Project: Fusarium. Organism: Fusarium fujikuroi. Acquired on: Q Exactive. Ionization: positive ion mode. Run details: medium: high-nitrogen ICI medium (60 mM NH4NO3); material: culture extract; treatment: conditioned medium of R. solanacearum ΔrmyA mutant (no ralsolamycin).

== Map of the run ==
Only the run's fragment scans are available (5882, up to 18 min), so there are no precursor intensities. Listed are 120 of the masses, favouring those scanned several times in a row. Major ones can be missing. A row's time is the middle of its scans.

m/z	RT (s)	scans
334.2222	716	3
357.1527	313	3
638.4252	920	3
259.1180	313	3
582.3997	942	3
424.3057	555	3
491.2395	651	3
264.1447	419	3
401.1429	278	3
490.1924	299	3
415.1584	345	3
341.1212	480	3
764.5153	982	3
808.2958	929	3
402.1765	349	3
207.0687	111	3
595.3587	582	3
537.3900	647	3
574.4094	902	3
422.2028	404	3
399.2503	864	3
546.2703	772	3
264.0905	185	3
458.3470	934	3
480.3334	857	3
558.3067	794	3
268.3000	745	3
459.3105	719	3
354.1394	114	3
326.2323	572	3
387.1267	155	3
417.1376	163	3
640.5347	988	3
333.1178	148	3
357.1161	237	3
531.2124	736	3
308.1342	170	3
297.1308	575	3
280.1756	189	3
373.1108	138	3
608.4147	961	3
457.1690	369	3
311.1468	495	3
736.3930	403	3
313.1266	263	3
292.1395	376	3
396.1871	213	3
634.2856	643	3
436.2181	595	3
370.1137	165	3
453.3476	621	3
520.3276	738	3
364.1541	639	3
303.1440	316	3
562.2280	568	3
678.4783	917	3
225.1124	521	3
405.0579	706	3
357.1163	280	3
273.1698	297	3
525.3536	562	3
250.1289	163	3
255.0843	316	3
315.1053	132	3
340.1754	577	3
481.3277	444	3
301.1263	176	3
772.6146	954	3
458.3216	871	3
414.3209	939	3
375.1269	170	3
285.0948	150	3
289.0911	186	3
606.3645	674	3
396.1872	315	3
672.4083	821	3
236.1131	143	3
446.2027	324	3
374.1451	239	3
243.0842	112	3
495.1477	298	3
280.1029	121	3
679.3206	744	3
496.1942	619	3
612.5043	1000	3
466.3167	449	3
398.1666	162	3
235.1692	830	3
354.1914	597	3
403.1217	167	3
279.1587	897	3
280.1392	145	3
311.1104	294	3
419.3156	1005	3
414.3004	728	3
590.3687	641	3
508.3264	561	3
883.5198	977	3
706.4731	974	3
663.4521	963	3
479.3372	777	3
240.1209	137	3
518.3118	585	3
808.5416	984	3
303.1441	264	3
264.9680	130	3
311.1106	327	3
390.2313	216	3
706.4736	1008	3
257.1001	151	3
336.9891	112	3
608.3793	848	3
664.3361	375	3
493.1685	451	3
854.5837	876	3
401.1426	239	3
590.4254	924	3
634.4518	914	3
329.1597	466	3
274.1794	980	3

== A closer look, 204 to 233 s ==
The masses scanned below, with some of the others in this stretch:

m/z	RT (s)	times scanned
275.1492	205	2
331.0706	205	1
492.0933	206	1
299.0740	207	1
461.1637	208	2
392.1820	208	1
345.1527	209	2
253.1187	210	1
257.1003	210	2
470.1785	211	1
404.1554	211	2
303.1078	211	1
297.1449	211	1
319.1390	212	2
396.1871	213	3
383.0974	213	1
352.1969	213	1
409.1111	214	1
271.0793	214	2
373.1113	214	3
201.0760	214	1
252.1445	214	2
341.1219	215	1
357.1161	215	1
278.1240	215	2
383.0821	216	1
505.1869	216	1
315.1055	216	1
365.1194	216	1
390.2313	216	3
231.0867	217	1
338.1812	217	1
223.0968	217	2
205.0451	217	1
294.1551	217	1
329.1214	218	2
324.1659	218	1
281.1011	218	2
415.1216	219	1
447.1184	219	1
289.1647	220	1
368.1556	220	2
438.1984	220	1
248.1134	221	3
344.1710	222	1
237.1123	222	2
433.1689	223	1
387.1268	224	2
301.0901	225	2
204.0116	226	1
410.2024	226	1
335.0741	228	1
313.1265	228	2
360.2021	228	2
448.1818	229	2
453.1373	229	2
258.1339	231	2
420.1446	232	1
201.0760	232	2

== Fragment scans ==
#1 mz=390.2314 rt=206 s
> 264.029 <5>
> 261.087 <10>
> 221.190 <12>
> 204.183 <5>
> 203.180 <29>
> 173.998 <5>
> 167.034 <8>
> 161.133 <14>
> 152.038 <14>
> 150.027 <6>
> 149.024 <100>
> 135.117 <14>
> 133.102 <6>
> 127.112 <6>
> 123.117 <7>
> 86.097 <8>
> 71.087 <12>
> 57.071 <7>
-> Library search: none. Formula candidates: C19H36NO5S+ 0.81. If right, neutral C19H35NO5S, [M+H]+. Assuming C19H36NO5S+: assigned product ions: 221.190 C15H25O+, 203.180 C15H23+, 167.034 C8H7O4+, 161.133 C12H17+, 152.038 C4H10NO3S+, 149.024 C8H5O3+, 135.117 C10H15+, 133.102 C10H13+, 127.112 C8H15O+, 123.117 C9H15+, 86.097 C5H12N+, 71.087 C5H11+, 57.071 C4H9+.

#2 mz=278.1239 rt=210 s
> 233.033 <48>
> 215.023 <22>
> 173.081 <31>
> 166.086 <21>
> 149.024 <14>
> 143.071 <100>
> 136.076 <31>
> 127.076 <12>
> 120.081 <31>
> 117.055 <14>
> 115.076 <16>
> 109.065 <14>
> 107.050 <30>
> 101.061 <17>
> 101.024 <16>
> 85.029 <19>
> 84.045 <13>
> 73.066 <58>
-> Tentative composition C11H20NO7+.
Peak assignments: 73.066 C4H9O+; 85.029 C4H5O2+; 101.024 C4H5O3+; 101.061 C5H9O2+; 107.050 C7H7O+; 109.065 C7H9O+; 115.076 C6H11O2+; 117.055 C5H9O3+; 127.076 C7H11O2+; 149.024 C8H5O3+; 166.086 C9H12NO2+; 173.081 C8H13O4+

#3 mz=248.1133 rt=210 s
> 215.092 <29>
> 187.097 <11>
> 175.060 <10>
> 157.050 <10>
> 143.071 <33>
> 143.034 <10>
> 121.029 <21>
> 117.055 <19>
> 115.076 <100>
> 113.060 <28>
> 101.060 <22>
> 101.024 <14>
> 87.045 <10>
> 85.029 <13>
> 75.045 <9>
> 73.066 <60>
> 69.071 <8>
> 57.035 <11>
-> Formula only (level 4): C10H17NO6, [M+H]+.
Peak assignments: 57.035 C3H5O+; 69.071 C5H9+; 73.066 C4H9O+; 75.045 C3H7O2+; 85.029 C4H5O2+; 87.045 C4H7O2+; 101.024 C4H5O3+; 101.060 C5H9O2+; 113.060 C6H9O2+; 115.076 C6H11O2+; 117.055 C5H9O3+; 121.029 C7H5O2+; 143.034 C6H7O4+; 157.050 C7H9O4+ (loss of C3H9NO2); 175.060 C7H11O5+ (loss of C3H7NO); 187.097 C9H15O4+ (loss of CH3NO2)

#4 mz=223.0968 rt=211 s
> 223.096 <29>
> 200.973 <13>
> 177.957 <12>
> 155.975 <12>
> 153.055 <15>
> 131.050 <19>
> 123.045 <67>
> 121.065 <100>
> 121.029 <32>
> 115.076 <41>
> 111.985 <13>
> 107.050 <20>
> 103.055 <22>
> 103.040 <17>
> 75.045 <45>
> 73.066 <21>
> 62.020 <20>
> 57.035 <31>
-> Composition C12H15O4+; not identified further.
Peak assignments: 57.035 C3H5O+; 73.066 C4H9O+; 75.045 C3H7O2+; 103.040 C4H7O3+; 103.055 C8H7+; 107.050 C7H7O+; 115.076 C6H11O2+; 121.029 C7H5O2+; 121.065 C8H9O+; 123.045 C7H7O2+; 131.050 C9H7O+ (loss of C3H8O3); 153.055 C8H9O3+ (loss of C4H6O); 223.096 precursor

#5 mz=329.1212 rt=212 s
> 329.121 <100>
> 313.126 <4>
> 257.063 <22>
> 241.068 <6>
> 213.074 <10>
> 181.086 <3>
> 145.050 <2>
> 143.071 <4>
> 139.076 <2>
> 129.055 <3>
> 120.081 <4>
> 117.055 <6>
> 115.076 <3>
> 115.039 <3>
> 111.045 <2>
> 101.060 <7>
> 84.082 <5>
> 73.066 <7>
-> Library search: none. Formula: undetermined. By mass alone: 120.081 C8H10N+, 117.055 C5H9O3+, 115.039 C5H7O3+, 101.060 C5H9O2+, 84.082 C5H10N+, 73.066 C4H9O+.

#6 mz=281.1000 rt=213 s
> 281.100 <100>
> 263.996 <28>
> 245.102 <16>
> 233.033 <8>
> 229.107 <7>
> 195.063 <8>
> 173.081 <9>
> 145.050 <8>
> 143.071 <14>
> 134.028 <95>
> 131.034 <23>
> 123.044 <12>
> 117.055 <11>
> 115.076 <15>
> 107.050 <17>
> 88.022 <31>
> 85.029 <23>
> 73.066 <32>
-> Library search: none. Formula: undetermined. By mass alone: 117.055 C5H9O3+, 85.029 C4H5O2+, 73.066 C4H9O+.

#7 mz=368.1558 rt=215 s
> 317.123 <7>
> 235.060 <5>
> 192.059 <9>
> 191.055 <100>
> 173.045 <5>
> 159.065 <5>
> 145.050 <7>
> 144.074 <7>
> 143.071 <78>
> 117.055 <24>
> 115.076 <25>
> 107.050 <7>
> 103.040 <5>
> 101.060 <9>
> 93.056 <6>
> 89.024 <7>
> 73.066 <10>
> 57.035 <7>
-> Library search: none. Formula: undetermined. By mass alone: 117.055 C5H9O3+, 101.060 C5H9O2+, 93.056 C3H9O3+, 89.024 C3H5O3+, 73.066 C4H9O+, 57.035 C3H5O+.

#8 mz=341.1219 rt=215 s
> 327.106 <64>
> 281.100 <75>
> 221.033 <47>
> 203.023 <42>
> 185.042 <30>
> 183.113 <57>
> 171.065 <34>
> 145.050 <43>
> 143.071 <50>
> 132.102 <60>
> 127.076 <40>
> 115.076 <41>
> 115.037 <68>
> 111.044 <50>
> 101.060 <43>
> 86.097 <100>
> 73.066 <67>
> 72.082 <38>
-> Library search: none. Formula: undetermined. By mass alone: 86.097 C5H12N+, 73.066 C4H9O+, 72.082 C4H10N+.

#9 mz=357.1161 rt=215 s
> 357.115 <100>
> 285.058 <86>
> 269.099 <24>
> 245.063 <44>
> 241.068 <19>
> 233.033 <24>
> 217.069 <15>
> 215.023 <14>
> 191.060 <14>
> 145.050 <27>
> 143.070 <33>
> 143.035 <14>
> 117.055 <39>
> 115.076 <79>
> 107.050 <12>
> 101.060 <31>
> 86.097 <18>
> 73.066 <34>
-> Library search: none. Formula: undetermined. By mass alone: 117.055 C5H9O3+, 101.060 C5H9O2+, 86.097 C5H12N+, 73.066 C4H9O+.

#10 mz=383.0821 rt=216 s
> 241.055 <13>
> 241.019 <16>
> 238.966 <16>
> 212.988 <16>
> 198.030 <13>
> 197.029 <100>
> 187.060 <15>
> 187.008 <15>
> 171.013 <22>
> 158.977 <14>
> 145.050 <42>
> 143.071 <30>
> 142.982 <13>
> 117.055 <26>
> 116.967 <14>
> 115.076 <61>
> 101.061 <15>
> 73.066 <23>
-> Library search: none. Formula: undetermined. By mass alone: 117.055 C5H9O3+, 101.061 C5H9O2+, 73.066 C4H9O+.

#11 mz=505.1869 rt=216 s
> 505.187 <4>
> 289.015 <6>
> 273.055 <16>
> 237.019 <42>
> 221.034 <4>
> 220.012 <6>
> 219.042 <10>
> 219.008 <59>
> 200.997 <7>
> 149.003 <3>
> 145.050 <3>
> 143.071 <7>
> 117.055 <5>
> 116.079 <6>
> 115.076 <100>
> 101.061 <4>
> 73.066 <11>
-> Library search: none. Formula: undetermined. By mass alone: 117.055 C5H9O3+, 73.066 C4H9O+.

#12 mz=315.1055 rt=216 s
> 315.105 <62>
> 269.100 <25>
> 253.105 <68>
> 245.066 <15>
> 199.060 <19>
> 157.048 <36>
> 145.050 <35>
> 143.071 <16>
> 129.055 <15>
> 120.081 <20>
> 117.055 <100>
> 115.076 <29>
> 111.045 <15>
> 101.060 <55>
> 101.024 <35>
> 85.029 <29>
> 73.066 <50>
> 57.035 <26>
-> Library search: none. Formula: undetermined. By mass alone: 120.081 C8H10N+, 117.055 C5H9O3+, 101.060 C5H9O2+, 101.024 C4H5O3+, 85.029 C4H5O2+, 73.066 C4H9O+, 57.035 C3H5O+.

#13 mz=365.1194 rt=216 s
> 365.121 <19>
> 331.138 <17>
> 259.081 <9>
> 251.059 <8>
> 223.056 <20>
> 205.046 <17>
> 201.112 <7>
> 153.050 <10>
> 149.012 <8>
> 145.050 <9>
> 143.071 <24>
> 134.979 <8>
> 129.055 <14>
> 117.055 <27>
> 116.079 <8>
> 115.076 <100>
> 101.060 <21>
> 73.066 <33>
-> C16H22NaO8+; most likely C16H22O8 as [M+Na]+. No structure assigned.
Peak assignments: 73.066 C4H9O+; 101.060 C5H9O2+; 115.076 C6H11O2+; 117.055 C5H9O3+; 129.055 C6H9O3+; 145.050 C6H9O4+; 201.112 C10H17O4+; 365.121 precursor

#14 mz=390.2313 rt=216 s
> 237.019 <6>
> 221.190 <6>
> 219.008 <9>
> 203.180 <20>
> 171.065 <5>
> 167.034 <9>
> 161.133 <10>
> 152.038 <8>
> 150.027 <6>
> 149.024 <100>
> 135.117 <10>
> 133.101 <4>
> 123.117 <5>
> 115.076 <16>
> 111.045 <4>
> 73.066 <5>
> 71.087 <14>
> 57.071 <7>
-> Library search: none. Formula candidates: C19H36NO5S+ 0.54. If right, neutral C19H35NO5S, [M+H]+. Assuming C19H36NO5S+: peaks explained: 221.190 C15H25O+, 203.180 C15H23+, 171.065 C8H11O4+, 167.034 C8H7O4+, 161.133 C12H17+, 152.038 C4H10NO3S+, 149.024 C8H5O3+, 135.117 C10H15+, 123.117 C9H15+, 115.076 C6H11O2+, 111.045 C6H7O2+, 73.066 C4H9O+, 71.087 C5H11+, 57.071 C4H9+.

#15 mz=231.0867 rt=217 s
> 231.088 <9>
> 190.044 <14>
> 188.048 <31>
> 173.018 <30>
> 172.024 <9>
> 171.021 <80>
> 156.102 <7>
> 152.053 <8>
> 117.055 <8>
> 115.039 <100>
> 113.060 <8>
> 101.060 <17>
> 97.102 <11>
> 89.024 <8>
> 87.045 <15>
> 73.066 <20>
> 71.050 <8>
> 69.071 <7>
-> Tentative composition C10H15O6+. The call may need more than this one scan.
Peak assignments: 69.071 C5H9+; 71.050 C4H7O+; 73.066 C4H9O+; 87.045 C4H7O2+; 89.024 C3H5O3+; 97.102 C7H13+; 101.060 C5H9O2+; 113.060 C6H9O2+; 115.039 C5H7O3+; 117.055 C5H9O3+; 231.088 precursor

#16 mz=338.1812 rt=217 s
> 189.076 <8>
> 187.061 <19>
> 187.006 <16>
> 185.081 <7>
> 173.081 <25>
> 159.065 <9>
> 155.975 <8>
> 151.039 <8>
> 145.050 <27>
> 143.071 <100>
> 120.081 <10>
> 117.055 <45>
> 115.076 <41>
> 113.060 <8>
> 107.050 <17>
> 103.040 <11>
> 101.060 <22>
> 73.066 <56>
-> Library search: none. Formula candidates: C14H28NO8+ 0.56. Assuming C14H28NO8+: peaks explained: 189.076 C8H13O5+, 185.081 C9H13O4+, 173.081 C8H13O4+, 159.065 C7H11O4+, 151.039 C8H7O3+, 145.050 C6H9O4+, 117.055 C5H9O3+, 115.076 C6H11O2+, 113.060 C6H9O2+, 107.050 C7H7O+, 103.040 C4H7O3+, 101.060 C5H9O2+, 73.066 C4H9O+.

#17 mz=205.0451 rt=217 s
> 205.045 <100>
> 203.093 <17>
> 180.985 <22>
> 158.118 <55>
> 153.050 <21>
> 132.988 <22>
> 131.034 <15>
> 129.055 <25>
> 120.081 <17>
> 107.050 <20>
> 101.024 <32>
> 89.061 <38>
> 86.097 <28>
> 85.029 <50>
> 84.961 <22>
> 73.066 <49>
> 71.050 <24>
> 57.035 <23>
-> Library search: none. Formula: undetermined. By mass alone: 101.024 C4H5O3+.

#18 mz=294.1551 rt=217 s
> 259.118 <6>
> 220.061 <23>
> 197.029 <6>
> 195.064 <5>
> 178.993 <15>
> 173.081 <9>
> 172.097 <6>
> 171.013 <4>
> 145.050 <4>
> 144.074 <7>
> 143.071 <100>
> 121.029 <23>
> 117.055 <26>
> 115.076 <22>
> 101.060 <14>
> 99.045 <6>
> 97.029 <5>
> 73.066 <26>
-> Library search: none. Formula candidates: C12H24NO7+ 0.48. By mass alone: 117.055 C5H9O3+, 101.060 C5H9O2+, 99.045 C5H7O2+, 73.066 C4H9O+.

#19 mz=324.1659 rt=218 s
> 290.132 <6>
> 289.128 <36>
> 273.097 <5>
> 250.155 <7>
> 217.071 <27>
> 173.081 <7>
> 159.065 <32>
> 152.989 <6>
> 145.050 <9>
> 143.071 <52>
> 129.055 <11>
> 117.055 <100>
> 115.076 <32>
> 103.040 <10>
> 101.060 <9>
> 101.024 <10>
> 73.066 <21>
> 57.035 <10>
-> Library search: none. Formula candidates: C13H26NO8+ 0.54. If right, neutral C13H22O8, [M+NH4]+. Assuming C13H26NO8+: fragment formulas: 289.128 C13H21O7+, 173.081 C8H13O4+, 159.065 C7H11O4+, 145.050 C6H9O4+, 129.055 C6H9O3+, 117.055 C5H9O3+, 115.076 C6H11O2+, 103.040 C4H7O3+, 101.060 C5H9O2+, 101.024 C4H5O3+, 73.066 C4H9O+, 57.035 C3H5O+.

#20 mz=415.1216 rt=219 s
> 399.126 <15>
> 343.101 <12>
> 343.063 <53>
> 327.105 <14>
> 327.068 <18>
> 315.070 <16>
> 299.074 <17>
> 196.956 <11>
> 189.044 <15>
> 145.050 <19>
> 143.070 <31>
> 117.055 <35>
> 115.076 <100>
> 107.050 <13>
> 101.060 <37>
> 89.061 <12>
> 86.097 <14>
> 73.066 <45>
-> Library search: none. Formula: undetermined. By mass alone: 117.055 C5H9O3+, 101.060 C5H9O2+, 89.061 C4H9O2+, 86.097 C5H12N+, 73.066 C4H9O+.

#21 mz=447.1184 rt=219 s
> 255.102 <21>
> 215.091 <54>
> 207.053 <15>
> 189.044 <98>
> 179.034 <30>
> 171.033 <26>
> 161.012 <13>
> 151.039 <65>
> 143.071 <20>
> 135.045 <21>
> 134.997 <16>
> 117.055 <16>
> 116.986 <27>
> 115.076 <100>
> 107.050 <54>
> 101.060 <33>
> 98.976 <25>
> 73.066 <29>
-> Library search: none. Formula candidates: C16H23N4O9S+ 0.24. By mass alone: 117.055 C5H9O3+, 101.060 C5H9O2+, 73.066 C4H9O+.

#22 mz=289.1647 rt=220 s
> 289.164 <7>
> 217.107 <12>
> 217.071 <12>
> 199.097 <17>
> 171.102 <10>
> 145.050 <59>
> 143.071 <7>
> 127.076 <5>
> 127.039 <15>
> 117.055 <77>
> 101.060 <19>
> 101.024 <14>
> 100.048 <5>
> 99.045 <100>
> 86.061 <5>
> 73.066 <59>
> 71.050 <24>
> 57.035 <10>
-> Tentative composition C14H25O6+.
Peak assignments: 57.035 C3H5O+; 71.050 C4H7O+; 73.066 C4H9O+; 99.045 C5H7O2+; 101.024 C4H5O3+; 101.060 C5H9O2+; 117.055 C5H9O3+; 127.039 C6H7O3+; 127.076 C7H11O2+; 145.050 C6H9O4+; 171.102 C9H15O3+; 199.097 C10H15O4+ (loss of C4H10O2); 217.071 C9H13O6+ (loss of C5H12); 217.107 C10H17O5+ (loss of C4H8O); 289.164 precursor

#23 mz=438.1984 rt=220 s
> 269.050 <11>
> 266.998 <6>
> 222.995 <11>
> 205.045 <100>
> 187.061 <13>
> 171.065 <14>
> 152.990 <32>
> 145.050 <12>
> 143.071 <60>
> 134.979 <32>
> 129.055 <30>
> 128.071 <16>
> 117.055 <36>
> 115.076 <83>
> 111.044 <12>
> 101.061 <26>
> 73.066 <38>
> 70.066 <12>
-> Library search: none. Formula: undetermined. By mass alone: 117.055 C5H9O3+, 101.061 C5H9O2+, 73.066 C4H9O+, 70.066 C4H8N+.

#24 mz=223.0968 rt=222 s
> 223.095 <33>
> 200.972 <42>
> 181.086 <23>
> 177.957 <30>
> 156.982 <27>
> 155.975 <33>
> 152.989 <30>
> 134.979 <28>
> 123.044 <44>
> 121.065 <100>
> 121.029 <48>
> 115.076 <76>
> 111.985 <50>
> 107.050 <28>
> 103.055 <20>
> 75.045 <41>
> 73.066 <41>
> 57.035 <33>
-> C12H15O4+; most likely C12H14O4 as [M+H]+. No structure assigned.
Ranked candidates for C12H14O4 [M+H]+: CCC(=O)OCC1COc2ccccc2O1 (in silico): 0.07; 2-[[2-(oxiran-2-ylmethoxy)phenoxy]methyl]oxirane, c1ccc(OCC2CO2)c(OCC2CO2)c1: 0.05; not listed: 0.88
Peak assignments: 57.035 C3H5O+; 73.066 C4H9O+; 75.045 C3H7O2+; 103.055 C8H7+; 107.050 C7H7O+; 115.076 C6H11O2+; 121.029 C7H5O2+; 121.065 C8H9O+; 123.044 C7H7O2+; 181.086 C10H13O3+ (loss of C2H2O); 223.095 precursor

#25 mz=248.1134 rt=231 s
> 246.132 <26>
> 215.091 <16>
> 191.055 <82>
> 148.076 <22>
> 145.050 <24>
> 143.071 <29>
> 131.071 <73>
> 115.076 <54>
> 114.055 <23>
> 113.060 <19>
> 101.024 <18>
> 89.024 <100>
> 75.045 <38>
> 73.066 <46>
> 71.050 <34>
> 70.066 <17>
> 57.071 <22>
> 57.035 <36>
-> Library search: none. Formula: undetermined. By mass alone: 114.055 C5H8NO2+, 101.024 C4H5O3+, 89.024 C3H5O3+, 75.045 C3H7O2+, 73.066 C4H9O+, 71.050 C4H7O+, 70.066 C4H8N+, 57.071 C4H9+, 57.035 C3H5O+.

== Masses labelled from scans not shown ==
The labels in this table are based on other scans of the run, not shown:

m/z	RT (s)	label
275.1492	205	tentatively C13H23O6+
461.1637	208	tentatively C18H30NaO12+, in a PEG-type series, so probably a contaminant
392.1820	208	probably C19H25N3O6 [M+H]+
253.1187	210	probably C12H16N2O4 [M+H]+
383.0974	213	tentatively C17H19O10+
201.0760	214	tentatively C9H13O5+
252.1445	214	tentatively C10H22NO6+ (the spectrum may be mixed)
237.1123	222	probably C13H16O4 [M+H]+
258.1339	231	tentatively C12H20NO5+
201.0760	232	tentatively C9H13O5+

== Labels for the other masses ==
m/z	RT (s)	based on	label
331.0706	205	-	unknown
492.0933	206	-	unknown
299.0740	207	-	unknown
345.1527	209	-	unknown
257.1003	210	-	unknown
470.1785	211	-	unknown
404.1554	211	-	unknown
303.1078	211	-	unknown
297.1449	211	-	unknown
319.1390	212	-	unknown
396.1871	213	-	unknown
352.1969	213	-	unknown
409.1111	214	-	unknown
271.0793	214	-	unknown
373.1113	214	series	likely an ethoxylated polymer, one of a series with steps of C2H4O
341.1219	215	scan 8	unknown
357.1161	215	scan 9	unknown
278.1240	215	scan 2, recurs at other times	tentatively C11H20NO7+ (perhaps background, or a peak's tail)
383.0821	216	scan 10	unknown
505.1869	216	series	likely an ethoxylated polymer, one of a series with steps of C2H4O
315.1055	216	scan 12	unknown
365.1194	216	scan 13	probably C16H22O8 [M+Na]+
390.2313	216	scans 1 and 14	unknown
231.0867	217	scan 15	tentatively C10H15O6+
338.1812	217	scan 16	unknown
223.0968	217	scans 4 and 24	probably C12H14O4 [M+H]+
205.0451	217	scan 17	unknown
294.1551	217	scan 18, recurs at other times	unknown (perhaps background, or a peak's tail)
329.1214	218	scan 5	unknown
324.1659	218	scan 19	unknown
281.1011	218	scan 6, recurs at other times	unknown (perhaps background, or a peak's tail)
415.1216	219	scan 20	unknown
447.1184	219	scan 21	unknown
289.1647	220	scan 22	tentatively C14H25O6+
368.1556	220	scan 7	unknown
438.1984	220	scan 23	unknown
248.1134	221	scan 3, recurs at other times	probably C10H17NO6 [M+H]+ (perhaps background, or a peak's tail)
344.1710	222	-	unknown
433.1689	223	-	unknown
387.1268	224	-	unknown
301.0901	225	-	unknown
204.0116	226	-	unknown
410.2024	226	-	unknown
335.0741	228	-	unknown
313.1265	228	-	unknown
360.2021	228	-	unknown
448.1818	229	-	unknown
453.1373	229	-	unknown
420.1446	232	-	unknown